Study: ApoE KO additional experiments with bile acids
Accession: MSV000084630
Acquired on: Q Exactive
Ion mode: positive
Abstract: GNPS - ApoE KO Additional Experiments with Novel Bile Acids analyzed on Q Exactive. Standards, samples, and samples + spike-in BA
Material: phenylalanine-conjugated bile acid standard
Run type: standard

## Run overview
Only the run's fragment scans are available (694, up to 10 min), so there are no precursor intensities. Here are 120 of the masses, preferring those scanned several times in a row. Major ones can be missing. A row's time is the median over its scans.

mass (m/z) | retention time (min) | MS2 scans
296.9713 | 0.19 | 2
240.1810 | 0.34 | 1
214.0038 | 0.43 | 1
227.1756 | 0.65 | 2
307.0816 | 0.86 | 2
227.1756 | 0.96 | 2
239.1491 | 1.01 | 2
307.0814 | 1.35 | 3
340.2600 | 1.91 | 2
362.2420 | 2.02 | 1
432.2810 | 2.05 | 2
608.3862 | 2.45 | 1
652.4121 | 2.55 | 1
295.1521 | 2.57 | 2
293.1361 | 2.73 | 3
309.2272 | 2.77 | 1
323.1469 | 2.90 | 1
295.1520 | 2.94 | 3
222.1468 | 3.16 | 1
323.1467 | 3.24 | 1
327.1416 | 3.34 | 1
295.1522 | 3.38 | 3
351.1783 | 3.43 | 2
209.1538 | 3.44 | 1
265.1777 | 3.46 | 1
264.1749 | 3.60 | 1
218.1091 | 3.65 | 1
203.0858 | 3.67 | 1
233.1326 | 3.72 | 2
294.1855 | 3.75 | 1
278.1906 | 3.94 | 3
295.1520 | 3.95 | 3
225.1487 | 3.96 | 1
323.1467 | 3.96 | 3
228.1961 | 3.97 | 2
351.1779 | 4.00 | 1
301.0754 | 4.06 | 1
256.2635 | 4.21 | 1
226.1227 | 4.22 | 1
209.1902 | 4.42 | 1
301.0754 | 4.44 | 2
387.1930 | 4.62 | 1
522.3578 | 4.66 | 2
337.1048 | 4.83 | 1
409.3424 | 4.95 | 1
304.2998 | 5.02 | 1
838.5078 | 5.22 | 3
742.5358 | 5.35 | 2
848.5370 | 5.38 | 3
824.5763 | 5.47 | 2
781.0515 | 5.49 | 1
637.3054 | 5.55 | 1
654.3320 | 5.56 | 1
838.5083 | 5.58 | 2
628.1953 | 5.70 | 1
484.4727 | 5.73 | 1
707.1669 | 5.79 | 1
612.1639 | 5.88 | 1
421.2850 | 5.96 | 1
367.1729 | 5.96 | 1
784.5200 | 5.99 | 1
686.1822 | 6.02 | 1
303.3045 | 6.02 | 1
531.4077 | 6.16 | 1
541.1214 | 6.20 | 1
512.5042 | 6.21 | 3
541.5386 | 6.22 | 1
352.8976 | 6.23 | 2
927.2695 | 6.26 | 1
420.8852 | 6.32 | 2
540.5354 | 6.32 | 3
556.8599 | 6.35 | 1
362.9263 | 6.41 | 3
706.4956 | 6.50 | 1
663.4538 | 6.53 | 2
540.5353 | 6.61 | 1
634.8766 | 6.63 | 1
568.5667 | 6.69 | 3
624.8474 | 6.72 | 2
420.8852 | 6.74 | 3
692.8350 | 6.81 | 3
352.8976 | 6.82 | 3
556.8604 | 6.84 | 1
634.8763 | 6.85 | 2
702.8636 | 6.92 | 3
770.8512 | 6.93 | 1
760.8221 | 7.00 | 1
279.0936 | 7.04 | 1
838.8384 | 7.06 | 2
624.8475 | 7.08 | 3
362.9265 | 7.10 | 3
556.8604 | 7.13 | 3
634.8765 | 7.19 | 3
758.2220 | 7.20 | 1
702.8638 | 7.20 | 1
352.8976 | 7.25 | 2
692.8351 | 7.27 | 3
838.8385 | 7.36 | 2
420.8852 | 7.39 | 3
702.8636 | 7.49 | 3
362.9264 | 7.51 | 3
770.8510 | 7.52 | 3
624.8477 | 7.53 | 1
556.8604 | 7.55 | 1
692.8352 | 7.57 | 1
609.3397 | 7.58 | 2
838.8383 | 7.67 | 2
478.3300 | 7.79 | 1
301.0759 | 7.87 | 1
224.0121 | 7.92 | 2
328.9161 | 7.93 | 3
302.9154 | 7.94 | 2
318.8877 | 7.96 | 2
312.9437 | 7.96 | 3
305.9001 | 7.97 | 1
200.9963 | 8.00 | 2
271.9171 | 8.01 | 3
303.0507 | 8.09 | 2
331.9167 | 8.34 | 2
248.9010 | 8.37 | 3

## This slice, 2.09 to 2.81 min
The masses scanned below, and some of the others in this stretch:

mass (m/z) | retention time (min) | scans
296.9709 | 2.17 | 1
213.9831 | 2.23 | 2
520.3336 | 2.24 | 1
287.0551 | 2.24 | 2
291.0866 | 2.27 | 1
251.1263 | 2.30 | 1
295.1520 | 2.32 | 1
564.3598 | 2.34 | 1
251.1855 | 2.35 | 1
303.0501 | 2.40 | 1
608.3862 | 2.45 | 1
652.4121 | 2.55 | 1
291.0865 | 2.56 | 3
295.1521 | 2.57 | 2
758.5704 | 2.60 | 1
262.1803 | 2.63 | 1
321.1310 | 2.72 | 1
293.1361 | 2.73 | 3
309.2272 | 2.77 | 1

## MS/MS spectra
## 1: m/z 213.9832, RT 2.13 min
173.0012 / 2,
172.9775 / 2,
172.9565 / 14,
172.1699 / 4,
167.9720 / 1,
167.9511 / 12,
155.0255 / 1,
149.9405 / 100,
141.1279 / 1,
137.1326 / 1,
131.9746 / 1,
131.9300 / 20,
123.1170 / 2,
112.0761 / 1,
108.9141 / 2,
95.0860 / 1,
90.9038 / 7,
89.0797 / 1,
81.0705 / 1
Likely inorganic or metal-containing ion. Confidence 0.80.

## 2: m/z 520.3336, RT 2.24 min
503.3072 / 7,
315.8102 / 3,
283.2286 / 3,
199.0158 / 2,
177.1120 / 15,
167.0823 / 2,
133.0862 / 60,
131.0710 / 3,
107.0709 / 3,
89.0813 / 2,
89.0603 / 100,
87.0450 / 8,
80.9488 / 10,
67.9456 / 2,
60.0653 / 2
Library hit: undecaethylene glycol; C22H46O12; [M+NH4]+; OCCOCCOCCOCCOCCOCCOCCOCCOCCOCCOCCO.
Annotated peaks:
  503.3072 C22H47O12+ loss of NH3
  177.1120 C8H17O4+
  133.0862 C6H13O3+
  131.0710 C6H11O3+
  89.0603 C4H9O2+
  87.0450 C4H7O2+

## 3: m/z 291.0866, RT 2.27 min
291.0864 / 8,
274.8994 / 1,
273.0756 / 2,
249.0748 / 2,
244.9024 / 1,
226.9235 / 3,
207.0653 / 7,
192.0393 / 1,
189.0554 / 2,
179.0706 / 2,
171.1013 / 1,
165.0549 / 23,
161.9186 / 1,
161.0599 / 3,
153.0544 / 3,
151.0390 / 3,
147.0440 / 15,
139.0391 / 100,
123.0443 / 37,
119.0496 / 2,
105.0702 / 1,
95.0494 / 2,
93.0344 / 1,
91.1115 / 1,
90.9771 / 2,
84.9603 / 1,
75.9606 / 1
[M+H]+, C15H14O6, OC1Cc2c(O)cc(O)cc2OC1c1ccc(O)c(O)c1, epicatechin [level 2] Ambiguous: 3`,4,4`,5,7-Pentahydroxyflavan (Oc1cc(O)c2c(c1)OC(c1ccc(O)c(O)c1)CC2O) fits too. (Phenylpropanoids and polyketides > Flavonoids).
Annotated peaks:
  291.0864 C15H15O6+ precursor
  273.0756 C15H13O5+ loss of H2O
  207.0653 C11H11O4+ loss of C4H4O2
  189.0554 C11H9O3+ loss of C4H6O3
  179.0706 C10H11O3+ loss of C5H4O3
  165.0549 C9H9O3+ loss of C6H6O3
  161.0599 C10H9O2+ loss of C5H6O4
  153.0544 C8H9O3+ loss of C7H6O3
  151.0390 C8H7O3+ loss of C7H8O3
  147.0440 C9H7O2+ loss of C6H8O4
  139.0391 C7H7O3+ loss of C8H8O3
  123.0443 C7H7O2+ loss of C8H8O4
  119.0496 C8H7O+ loss of C7H8O5
  95.0494 C6H7O+ loss of C9H8O5

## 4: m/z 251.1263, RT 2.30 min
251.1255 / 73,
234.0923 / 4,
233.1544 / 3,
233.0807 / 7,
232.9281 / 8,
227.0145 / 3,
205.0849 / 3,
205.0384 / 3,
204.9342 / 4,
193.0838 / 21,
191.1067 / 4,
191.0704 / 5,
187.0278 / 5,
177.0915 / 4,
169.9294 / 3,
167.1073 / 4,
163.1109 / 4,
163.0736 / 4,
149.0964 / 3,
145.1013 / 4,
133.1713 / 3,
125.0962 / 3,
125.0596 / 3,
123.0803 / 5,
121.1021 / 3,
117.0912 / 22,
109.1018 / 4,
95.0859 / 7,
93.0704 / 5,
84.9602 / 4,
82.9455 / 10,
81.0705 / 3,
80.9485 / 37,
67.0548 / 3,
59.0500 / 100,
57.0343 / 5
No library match. No confident formula. Low-mass fragments fit 117.0912 C6H13O2+, 95.0859 C7H11+, 59.0500 C3H7O+, 57.0343 C3H5O+.

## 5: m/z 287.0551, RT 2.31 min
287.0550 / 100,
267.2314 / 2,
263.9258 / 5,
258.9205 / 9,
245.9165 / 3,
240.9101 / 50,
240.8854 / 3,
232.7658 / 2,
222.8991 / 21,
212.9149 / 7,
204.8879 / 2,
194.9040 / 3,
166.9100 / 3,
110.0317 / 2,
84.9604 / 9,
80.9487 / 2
Likely inorganic or metal-containing ion. Confidence 0.80.

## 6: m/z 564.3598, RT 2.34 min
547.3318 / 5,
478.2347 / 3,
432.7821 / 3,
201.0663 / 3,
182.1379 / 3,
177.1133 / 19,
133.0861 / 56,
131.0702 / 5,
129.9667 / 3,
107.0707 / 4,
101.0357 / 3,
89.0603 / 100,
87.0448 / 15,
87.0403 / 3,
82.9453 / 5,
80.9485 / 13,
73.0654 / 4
[M+NH4]+ of C24H50O13. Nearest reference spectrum dodecaethylene glycol, OCCOCCOCCOCCOCCOCCOCCOCCOCCOCCOCCOCCO; the fit is partial, so an isomer is as likely. (Organic oxygen compounds / Organooxygen compounds).
Annotated peaks:
  547.3318 C24H51O13+ loss of NH3
  177.1133 C8H17O4+
  133.0861 C6H13O3+
  131.0702 C6H11O3+
  89.0603 C4H9O2+
  87.0448 C4H7O2+
  73.0654 C4H9O+

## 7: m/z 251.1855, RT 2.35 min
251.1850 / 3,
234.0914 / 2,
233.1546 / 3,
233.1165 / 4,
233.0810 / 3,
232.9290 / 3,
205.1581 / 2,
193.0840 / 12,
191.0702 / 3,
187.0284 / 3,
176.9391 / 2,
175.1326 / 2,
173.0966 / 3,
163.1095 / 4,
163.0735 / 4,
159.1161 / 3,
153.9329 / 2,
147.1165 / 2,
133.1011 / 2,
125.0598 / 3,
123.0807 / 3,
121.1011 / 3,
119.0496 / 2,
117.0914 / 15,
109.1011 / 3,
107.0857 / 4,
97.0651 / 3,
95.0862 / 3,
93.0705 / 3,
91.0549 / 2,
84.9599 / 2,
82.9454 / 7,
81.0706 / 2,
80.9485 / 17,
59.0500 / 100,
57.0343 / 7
Tentatively Tetrapropylene glycol, CC(O)COC(C)COC(C)COC(C)CO (C12H26O5, [M+H]+). Confidence 0.63.
Annotated peaks:
  251.1850 C12H27O5+ precursor
  117.0914 C6H13O2+ loss of C6H14O3
  107.0857 C8H11+
  59.0500 C3H7O+ loss of C9H20O4
  57.0343 C3H5O+
Chance of each structure for C12H26O5 [M+H]+:
  63% Tetrapropylene glycol, CC(O)COC(C)COC(C)COC(C)CO
  37% none of these

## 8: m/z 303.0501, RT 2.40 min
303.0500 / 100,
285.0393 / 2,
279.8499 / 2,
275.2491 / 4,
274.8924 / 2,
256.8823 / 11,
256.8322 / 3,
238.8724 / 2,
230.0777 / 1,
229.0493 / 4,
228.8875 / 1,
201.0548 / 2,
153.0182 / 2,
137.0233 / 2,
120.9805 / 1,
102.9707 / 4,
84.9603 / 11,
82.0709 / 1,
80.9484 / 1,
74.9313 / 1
Likely inorganic or metal-containing ion. Confidence 0.80.

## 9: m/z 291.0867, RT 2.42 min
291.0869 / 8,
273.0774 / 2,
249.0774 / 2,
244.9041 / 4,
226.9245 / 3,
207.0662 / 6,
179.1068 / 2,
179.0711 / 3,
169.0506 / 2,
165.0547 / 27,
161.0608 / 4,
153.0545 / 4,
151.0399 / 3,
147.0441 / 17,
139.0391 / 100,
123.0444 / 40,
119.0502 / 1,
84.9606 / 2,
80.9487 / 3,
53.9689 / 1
Putatively epicatechin (C15H14O6, [M+H]+): Oc1cc(O)c2c(c1)OC(c1ccc(O)c(O)c1)C(O)C2 The isomer 3`,4,4`,5,7-Pentahydroxyflavan (Oc1cc(O)c2c(c1)OC(c1ccc(O)c(O)c1)CC2O) fits about as well.
Annotated peaks:
  291.0869 C15H15O6+ precursor
  273.0774 C15H13O5+ loss of H2O
  249.0774 C13H13O5+ loss of C2H2O
  207.0662 C11H11O4+ loss of C4H4O2
  179.0711 C10H11O3+ loss of C5H4O3
  169.0506 C8H9O4+ loss of C7H6O2
  165.0547 C9H9O3+ loss of C6H6O3
  161.0608 C10H9O2+ loss of C5H6O4
  153.0545 C8H9O3+ loss of C7H6O3
  151.0399 C8H7O3+ loss of C7H8O3
  147.0441 C9H7O2+ loss of C6H8O4
  139.0391 C7H7O3+ loss of C8H8O3
  123.0444 C7H7O2+ loss of C8H8O4
  119.0502 C8H7O+ loss of C7H8O5

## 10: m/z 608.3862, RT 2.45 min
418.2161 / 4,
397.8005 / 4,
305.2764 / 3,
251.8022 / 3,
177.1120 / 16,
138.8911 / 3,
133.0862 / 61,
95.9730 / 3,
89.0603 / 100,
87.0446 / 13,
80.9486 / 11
Best structure, with high confidence: HO-PEG13-OH, OCCOCCOCCOCCOCCOCCOCCOCCOCCOCCOCCOCCOCCO (C26H54O14, [M+NH4]+). Confidence 0.96. Likely class: Organooxygen compounds.
Annotated peaks:
  177.1120 C8H17O4+
  133.0862 C6H13O3+
  89.0603 C4H9O2+
  87.0446 C4H7O2+
Chance of each structure for C26H54O14 [M+NH4]+:
  96% HO-PEG13-OH, OCCOCCOCCOCCOCCOCCOCCOCCOCCOCCOCCOCCOCCO
  4% none of these

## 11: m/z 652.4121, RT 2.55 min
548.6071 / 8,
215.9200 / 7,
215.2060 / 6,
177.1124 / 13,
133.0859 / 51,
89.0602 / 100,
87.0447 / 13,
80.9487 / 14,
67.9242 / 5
[M+NH4]+ of C28H58O15, probably HO-PEG14-OH, OCCOCCOCCOCCOCCOCCOCCOCCOCCOCCOCCOCCOCCOCCO. Confidence 0.84. Likely class: Organooxygen compounds.
Annotated peaks:
  177.1124 C8H17O4+
  133.0859 C6H13O3+
  89.0602 C4H9O2+
  87.0447 C4H7O2+
Chance of each structure for C28H58O15 [M+NH4]+:
  84% HO-PEG14-OH, OCCOCCOCCOCCOCCOCCOCCOCCOCCOCCOCCOCCOCCOCCO
  16% none of these

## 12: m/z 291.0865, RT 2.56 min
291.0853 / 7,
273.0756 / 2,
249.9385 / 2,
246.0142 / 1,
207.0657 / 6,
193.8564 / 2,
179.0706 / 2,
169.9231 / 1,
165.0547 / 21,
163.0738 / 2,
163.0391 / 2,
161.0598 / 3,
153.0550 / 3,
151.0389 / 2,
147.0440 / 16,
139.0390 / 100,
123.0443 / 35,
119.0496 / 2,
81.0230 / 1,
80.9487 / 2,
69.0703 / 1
Level 2: epicatechin | C15H14O6 | [M+H]+ | Oc1cc(O)c2c(c1)OC(c1ccc(O)c(O)c1)C(O)C2 Ambiguous: 3`,4,4`,5,7-Pentahydroxyflavan (Oc1cc(O)c2c(c1)OC(c1ccc(O)c(O)c1)CC2O) fits too. Compound class: Phenylpropanoids and polyketides / Flavonoids.
Annotated peaks:
  291.0853 C15H15O6+ precursor
  273.0756 C15H13O5+ loss of H2O
  207.0657 C11H11O4+ loss of C4H4O2
  179.0706 C10H11O3+ loss of C5H4O3
  165.0547 C9H9O3+ loss of C6H6O3
  163.0391 C9H7O3+ loss of C6H8O3
  161.0598 C10H9O2+ loss of C5H6O4
  153.0550 C8H9O3+ loss of C7H6O3
  151.0389 C8H7O3+ loss of C7H8O3
  147.0440 C9H7O2+ loss of C6H8O4
  139.0390 C7H7O3+ loss of C8H8O3
  123.0443 C7H7O2+ loss of C8H8O4
  119.0496 C8H7O+ loss of C7H8O5

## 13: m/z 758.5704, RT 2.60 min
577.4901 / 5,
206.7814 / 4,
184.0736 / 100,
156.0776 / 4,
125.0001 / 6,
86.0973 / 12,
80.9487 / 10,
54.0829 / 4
Level 3: PC 34:2 | C42H80NO8P | [M+H]+.
Annotated peaks:
  184.0736 C5H15NO4P+
  125.0001 C2H6O4P+
  86.0973 C5H12N+

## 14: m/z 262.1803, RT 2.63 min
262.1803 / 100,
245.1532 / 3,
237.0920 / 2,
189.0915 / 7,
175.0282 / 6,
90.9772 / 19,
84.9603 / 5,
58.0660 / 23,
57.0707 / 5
Best ion formula, uncertain: C16H24NO2+. The call may need more than this one scan. Confidence 0.75.
Annotated peaks:
  262.1803 C16H24NO2+ precursor
  245.1532 C16H21O2+ loss of NH3
  189.0915 C12H13O2+ loss of C4H11N
  58.0660 C3H8N+
  57.0707 C4H9+

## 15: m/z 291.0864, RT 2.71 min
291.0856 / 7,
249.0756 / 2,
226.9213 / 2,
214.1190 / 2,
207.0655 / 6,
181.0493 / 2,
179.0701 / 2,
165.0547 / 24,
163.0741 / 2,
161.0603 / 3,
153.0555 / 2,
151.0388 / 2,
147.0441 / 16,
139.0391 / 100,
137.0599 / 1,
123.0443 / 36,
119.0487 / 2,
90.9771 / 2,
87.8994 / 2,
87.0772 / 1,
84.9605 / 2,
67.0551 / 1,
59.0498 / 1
Neutral formula C15H14O6 ([M+H]+); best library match epicatechin, SMILES Oc1cc(O)c2c(c1)OC(c1ccc(O)c(O)c1)C(O)C2. Ambiguous: 3`,4,4`,5,7-Pentahydroxyflavan (Oc1cc(O)c2c(c1)OC(c1ccc(O)c(O)c1)CC2O) fits too.
Annotated peaks:
  291.0856 C15H15O6+ precursor
  249.0756 C13H13O5+ loss of C2H2O
  207.0655 C11H11O4+ loss of C4H4O2
  181.0493 C9H9O4+ loss of C6H6O2
  179.0701 C10H11O3+ loss of C5H4O3
  165.0547 C9H9O3+ loss of C6H6O3
  161.0603 C10H9O2+ loss of C5H6O4
  153.0555 C8H9O3+ loss of C7H6O3
  151.0388 C8H7O3+ loss of C7H8O3
  147.0441 C9H7O2+ loss of C6H8O4
  139.0391 C7H7O3+ loss of C8H8O3
  137.0599 C8H9O2+ loss of C7H6O4
  123.0443 C7H7O2+ loss of C8H8O4
  119.0487 C8H7O+ loss of C7H8O5

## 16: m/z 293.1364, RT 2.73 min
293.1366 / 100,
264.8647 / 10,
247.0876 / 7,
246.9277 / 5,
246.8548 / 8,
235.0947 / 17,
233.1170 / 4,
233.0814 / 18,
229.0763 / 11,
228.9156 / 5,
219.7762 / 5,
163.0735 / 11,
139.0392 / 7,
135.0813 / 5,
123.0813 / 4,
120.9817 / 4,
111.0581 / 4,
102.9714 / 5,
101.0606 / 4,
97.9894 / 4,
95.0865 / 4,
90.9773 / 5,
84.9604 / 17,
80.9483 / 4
Best ion formula, uncertain: C14H22NaO5+. The call may need more than this one scan.

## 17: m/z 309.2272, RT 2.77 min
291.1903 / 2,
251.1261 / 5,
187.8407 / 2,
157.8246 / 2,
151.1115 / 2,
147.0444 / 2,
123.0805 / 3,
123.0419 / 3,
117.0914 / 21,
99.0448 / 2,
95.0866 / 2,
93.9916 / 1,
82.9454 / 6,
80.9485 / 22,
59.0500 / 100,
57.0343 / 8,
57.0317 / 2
Ion C15H33O6+, likely [M+H]+ of C15H32O6; structure open. Confidence 0.89. Likely class: Organooxygen compounds.
Annotated peaks:
  117.0914 C6H13O2+ loss of C9H20O4
  59.0500 C3H7O+
  57.0343 C3H5O+

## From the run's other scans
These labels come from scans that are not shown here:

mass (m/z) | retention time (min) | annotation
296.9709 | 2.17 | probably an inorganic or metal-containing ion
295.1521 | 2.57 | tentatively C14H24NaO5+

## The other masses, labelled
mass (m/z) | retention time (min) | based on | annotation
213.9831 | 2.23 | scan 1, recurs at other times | probably an inorganic or metal-containing ion (perhaps background, or a peak's tail)
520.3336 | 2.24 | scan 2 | putatively undecaethylene glycol, C22H46O12 [M+NH4]+, usually a lab contaminant
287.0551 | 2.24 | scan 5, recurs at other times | probably an inorganic or metal-containing ion (perhaps background, or a peak's tail)
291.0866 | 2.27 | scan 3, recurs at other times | putatively epicatechin or an isomer, C15H14O6 [M+H]+ (perhaps background, or a peak's tail)
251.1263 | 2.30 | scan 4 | no label
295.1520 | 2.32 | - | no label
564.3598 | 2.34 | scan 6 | tentatively dodecaethylene glycol or an isomer, C24H50O13 [M+NH4]+, usually a lab contaminant
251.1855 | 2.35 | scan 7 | tentatively Tetrapropylene glycol, C12H26O5 [M+H]+, usually a lab contaminant
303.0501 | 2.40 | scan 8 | probably an inorganic or metal-containing ion
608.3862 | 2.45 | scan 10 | HO-PEG13-OH, C26H54O14 [M+NH4]+, usually a lab contaminant
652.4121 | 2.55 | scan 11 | likely HO-PEG14-OH, C28H58O15 [M+NH4]+, usually a lab contaminant
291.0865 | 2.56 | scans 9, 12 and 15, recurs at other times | putatively epicatechin or an isomer, C15H14O6 [M+H]+ (perhaps background, or a peak's tail)
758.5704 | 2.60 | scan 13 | PC 34:2, C42H80NO8P [M+H]+
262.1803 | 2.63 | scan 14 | tentatively C16H24NO2+
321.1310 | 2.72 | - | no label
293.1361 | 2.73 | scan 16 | tentatively C14H22NaO5+
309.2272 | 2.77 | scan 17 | probably C15H32O6 [M+H]+